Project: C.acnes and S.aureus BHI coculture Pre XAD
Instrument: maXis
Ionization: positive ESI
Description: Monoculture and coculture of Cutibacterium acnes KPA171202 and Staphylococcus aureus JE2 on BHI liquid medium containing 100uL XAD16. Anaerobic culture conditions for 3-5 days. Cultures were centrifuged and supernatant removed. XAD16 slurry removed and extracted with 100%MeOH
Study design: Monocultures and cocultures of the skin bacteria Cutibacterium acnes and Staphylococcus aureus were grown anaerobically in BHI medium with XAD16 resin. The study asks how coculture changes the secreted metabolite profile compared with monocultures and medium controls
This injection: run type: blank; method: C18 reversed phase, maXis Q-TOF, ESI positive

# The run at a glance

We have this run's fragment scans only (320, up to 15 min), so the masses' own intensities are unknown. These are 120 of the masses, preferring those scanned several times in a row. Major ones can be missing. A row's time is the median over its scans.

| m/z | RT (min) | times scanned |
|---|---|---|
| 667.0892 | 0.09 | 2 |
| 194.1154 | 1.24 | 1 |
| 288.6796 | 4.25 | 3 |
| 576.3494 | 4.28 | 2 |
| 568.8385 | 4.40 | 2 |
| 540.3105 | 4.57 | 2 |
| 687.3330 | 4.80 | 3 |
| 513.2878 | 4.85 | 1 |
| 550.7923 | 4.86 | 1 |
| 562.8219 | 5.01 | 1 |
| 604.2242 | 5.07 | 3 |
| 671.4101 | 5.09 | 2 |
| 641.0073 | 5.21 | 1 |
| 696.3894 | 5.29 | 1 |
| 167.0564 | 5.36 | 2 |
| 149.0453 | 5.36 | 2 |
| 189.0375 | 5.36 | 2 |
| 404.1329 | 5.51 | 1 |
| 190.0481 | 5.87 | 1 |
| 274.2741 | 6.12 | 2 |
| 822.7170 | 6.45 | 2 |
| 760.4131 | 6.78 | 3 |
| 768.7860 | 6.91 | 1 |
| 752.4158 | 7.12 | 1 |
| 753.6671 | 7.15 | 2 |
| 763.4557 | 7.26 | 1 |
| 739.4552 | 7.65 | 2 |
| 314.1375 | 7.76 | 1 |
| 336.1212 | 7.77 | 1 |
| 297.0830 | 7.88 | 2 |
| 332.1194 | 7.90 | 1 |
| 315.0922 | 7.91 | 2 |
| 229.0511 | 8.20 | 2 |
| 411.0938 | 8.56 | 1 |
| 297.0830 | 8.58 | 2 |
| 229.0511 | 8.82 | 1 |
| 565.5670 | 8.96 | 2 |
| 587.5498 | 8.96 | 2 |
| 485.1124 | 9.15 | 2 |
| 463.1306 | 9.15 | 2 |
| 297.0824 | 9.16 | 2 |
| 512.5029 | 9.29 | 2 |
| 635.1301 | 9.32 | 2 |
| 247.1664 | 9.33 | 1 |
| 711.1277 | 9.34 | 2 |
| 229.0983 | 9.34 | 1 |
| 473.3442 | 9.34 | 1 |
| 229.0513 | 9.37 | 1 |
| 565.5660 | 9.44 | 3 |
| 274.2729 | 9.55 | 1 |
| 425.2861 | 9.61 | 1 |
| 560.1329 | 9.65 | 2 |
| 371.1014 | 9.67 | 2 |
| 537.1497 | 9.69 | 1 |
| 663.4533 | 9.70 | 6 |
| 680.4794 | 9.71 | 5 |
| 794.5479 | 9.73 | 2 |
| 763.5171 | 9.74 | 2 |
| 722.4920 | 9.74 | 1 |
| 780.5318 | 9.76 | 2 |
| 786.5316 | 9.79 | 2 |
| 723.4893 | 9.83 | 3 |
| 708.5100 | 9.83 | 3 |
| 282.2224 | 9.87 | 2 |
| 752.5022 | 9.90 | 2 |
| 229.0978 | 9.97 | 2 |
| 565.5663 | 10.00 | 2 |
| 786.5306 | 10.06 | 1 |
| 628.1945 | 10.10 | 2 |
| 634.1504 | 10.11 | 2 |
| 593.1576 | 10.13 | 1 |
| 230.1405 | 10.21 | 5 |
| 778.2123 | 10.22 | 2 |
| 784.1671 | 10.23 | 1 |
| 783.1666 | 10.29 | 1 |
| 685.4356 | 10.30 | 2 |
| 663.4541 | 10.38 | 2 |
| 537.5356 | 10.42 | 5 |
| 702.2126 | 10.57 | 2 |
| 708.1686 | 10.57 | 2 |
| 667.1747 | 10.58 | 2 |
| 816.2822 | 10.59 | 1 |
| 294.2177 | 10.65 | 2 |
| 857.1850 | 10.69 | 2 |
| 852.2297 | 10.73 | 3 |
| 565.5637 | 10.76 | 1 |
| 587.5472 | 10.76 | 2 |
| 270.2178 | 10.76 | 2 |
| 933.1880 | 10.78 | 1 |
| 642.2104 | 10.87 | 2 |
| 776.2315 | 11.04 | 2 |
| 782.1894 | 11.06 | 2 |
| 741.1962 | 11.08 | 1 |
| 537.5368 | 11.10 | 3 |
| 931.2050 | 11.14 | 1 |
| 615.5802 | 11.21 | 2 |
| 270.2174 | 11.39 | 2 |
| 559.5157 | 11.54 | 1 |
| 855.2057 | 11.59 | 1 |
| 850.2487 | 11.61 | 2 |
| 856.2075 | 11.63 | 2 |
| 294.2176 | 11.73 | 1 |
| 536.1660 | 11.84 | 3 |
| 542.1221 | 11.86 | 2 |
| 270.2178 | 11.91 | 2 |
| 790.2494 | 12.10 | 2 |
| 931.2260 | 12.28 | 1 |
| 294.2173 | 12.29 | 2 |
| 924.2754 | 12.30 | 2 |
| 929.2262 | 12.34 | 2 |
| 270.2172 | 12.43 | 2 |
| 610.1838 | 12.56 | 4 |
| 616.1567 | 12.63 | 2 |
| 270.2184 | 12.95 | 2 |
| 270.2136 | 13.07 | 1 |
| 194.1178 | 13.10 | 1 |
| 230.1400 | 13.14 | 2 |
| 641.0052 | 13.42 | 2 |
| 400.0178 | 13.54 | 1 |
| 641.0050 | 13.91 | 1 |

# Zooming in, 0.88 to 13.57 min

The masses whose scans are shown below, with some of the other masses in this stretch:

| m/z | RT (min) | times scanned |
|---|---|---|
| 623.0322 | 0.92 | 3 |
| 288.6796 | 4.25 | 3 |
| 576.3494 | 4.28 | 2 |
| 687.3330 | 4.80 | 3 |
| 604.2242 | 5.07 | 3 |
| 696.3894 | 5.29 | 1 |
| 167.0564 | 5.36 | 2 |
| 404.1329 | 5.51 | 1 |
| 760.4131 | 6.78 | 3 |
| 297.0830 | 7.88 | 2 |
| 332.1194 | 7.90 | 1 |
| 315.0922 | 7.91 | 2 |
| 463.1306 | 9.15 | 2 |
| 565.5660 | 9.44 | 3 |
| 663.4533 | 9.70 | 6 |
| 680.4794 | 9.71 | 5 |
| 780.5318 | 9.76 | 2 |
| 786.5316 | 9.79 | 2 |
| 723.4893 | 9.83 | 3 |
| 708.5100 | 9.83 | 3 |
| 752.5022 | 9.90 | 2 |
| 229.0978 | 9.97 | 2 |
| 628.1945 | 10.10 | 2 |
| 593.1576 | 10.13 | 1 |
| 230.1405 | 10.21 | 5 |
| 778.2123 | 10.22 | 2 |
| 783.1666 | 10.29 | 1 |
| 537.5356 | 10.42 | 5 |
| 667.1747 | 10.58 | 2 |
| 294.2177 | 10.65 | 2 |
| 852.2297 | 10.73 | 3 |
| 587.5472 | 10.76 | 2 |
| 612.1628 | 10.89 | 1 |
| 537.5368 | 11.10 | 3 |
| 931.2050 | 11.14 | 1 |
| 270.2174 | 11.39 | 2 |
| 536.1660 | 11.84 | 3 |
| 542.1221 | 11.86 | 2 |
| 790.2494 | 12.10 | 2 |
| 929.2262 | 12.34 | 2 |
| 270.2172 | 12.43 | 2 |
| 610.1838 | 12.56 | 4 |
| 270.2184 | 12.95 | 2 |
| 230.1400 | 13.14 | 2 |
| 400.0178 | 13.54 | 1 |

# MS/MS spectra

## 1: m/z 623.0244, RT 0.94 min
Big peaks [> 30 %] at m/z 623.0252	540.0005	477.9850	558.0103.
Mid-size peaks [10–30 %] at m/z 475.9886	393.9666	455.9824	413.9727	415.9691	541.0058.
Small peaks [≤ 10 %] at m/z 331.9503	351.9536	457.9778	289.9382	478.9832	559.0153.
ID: Likely inorganic or metal-containing ion.

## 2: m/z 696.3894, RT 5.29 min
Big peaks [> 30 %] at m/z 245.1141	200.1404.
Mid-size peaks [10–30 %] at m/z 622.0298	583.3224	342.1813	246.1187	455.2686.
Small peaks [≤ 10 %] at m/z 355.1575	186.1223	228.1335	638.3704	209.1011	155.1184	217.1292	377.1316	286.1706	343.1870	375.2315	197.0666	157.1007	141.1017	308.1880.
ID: Fragments with one fitting formula: 157.1007 C12H13+, 155.1184 C8H15N2O+. No confident formula. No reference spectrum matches.

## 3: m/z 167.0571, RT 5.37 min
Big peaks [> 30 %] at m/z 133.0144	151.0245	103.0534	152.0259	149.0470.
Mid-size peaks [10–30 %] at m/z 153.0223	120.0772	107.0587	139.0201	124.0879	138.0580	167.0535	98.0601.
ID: Mass differences fit H2O to 149.0470. Fragments with one fitting formula: 103.0534 C8H7+, 98.0601 C5H8NO+. No confident formula. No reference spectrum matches.

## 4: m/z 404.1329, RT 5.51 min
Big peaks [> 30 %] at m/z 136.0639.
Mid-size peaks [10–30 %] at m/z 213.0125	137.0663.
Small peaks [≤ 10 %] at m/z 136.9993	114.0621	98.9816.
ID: Tentatively B-Factor, CCCCOP(=O)(O)OC1C(CO)OC(n2cnc3c(N)ncnc32)C1O or a related isomer (C14H22N5O7P, [M+H]+). Class: Purine nucleotides.
Peaks: m/z 136.9993 C3H6O4P+
Ranked candidates for C14H22N5O7P [M+H]+: 0.25 B-Factor, CCCCOP(=O)(O)OC1C(CO)OC(n2cnc3c(N)ncnc32)C1O; 0.75 none of these

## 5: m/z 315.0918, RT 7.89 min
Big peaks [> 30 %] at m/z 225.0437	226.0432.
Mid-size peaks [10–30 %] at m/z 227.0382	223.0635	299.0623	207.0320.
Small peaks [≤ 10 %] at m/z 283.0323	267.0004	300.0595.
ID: Likely siloxane background ion.

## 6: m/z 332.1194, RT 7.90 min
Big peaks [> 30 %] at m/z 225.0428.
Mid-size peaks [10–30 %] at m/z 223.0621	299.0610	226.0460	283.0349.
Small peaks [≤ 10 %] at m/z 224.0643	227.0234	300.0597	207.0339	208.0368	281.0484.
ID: Likely siloxane background ion.

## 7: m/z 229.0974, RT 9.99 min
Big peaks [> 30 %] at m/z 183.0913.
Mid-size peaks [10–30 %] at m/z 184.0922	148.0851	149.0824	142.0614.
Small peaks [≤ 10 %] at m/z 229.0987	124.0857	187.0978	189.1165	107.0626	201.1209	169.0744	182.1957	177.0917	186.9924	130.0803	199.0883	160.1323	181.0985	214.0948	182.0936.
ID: Tentative composition C13H13N2O2+. This spectrum alone may not be enough to confirm it.
Peaks: m/z 183.0913 C12H11N2+ (loss of CH2O2); m/z 229.0987 C13H13N2O2+ (precursor)
Ranked candidates for C13H12N2O2 [M+H]+: 0.38 CC1=NC(C(=O)O)Cc2c1[nH]c1ccccc21; 0.62 none of these

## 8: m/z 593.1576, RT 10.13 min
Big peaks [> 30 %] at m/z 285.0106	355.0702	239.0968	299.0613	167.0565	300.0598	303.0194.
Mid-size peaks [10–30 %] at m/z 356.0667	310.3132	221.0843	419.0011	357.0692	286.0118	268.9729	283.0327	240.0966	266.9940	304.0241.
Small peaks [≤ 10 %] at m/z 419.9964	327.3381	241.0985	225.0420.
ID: Likely siloxane background ion.

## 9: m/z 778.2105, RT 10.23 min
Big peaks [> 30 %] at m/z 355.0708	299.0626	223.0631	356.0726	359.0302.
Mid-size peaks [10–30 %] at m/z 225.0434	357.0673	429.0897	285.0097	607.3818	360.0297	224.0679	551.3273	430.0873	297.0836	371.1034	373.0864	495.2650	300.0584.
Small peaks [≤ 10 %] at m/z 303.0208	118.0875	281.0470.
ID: Likely siloxane background ion.

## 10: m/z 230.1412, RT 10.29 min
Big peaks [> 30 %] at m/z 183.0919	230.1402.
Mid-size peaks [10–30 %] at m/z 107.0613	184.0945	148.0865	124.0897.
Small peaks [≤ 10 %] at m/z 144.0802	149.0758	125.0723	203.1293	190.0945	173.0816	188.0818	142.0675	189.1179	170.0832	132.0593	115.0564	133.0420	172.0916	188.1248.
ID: Tentative composition C12H16N5+. This spectrum alone may not be enough to confirm it.

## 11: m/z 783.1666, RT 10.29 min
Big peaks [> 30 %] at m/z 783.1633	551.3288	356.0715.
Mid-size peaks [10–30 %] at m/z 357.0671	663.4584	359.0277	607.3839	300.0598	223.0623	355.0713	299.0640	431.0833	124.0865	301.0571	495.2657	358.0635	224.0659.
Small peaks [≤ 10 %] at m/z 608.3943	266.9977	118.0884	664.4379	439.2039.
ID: Fragments with one fitting formula: 124.0865 C6H10N3+. No confident formula. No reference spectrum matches.

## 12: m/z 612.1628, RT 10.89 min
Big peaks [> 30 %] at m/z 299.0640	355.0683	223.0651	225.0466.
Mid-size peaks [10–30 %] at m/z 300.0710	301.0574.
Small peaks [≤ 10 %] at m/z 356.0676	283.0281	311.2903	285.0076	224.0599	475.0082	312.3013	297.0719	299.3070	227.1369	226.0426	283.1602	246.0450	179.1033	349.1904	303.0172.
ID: Likely siloxane background ion.

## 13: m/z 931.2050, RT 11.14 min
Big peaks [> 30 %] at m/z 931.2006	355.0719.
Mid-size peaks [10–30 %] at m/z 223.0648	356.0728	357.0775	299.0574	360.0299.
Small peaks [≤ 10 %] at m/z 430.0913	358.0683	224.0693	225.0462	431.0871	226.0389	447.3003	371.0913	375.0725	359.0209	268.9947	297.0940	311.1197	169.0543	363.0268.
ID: Likely siloxane background ion. A better scan would help confirm this.

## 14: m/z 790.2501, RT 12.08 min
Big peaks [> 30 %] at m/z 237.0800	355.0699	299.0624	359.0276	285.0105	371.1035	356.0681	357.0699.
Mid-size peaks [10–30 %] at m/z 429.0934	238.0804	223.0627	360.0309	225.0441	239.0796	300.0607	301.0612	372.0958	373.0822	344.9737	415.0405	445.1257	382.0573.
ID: Likely siloxane background ion.

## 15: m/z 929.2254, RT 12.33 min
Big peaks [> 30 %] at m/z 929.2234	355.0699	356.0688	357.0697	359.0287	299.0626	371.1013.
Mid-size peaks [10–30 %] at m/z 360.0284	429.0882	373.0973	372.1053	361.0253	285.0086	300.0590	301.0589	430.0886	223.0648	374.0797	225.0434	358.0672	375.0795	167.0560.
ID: Likely siloxane background ion.

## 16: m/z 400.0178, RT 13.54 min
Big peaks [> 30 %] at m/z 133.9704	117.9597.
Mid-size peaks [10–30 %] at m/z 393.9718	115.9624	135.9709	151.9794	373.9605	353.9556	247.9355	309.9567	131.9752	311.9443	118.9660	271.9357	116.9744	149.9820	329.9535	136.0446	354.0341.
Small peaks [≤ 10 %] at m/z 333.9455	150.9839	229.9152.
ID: Likely inorganic or metal-containing ion.

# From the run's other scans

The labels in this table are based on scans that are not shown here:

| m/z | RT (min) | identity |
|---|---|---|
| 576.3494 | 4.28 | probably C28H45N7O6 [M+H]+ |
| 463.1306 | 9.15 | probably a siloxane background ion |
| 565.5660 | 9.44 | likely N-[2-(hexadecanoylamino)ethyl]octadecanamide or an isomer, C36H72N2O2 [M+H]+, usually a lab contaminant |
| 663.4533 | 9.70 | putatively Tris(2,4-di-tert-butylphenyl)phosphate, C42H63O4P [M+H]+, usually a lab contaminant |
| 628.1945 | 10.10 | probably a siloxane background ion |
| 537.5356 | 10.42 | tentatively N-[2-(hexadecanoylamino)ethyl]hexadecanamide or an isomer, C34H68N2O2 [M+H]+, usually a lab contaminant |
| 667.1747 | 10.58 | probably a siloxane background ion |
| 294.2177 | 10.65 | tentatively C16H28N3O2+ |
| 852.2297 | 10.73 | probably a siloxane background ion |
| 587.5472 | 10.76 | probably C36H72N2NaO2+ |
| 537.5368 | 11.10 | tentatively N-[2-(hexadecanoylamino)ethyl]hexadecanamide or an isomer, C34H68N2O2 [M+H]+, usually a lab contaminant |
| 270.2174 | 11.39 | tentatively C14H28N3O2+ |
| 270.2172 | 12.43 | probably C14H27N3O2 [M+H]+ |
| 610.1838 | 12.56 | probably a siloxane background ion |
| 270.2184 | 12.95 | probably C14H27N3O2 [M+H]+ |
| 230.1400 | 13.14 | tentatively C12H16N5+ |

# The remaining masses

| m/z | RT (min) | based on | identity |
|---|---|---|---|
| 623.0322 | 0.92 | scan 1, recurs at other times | probably an inorganic or metal-containing ion (perhaps background, or a peak's tail) |
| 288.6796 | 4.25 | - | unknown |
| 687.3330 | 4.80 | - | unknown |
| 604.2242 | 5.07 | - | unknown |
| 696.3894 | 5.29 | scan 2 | unknown |
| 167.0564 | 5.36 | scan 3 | unknown |
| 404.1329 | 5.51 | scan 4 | tentatively B-Factor or an isomer, C14H22N5O7P [M+H]+ |
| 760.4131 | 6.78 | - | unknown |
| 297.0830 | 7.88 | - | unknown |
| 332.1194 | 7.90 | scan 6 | probably a siloxane background ion |
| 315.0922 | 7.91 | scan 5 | probably a siloxane background ion |
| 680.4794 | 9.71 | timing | probably [M+NH4]+ of the molecule that gives 663.4533 (putatively Tris(2,4-di-tert-butylphenyl)phosphate), usually a lab contaminant |
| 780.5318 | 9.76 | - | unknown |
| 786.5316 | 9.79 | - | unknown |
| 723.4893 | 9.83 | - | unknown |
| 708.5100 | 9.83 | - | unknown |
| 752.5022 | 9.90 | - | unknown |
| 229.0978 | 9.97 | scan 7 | tentatively C13H13N2O2+ |
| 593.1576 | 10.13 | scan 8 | probably a siloxane background ion |
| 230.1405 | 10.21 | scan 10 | tentatively C12H16N5+ |
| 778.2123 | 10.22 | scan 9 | probably a siloxane background ion |
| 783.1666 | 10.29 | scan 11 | unknown |
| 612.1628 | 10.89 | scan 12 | probably a siloxane background ion |
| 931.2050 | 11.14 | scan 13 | probably a siloxane background ion |
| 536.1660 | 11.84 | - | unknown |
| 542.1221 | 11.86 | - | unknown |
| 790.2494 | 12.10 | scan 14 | probably a siloxane background ion |
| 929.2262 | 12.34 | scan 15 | probably a siloxane background ion |
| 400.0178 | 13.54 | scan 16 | probably an inorganic or metal-containing ion |

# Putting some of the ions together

- At 9.70 min, 2 masses probably come from one molecule, putatively Tris(2,4-di-tert-butylphenyl)phosphate (C42H63O4P), usually a lab contaminant: 663.4533 [M+H]+ and 680.4794 [M+NH4]+.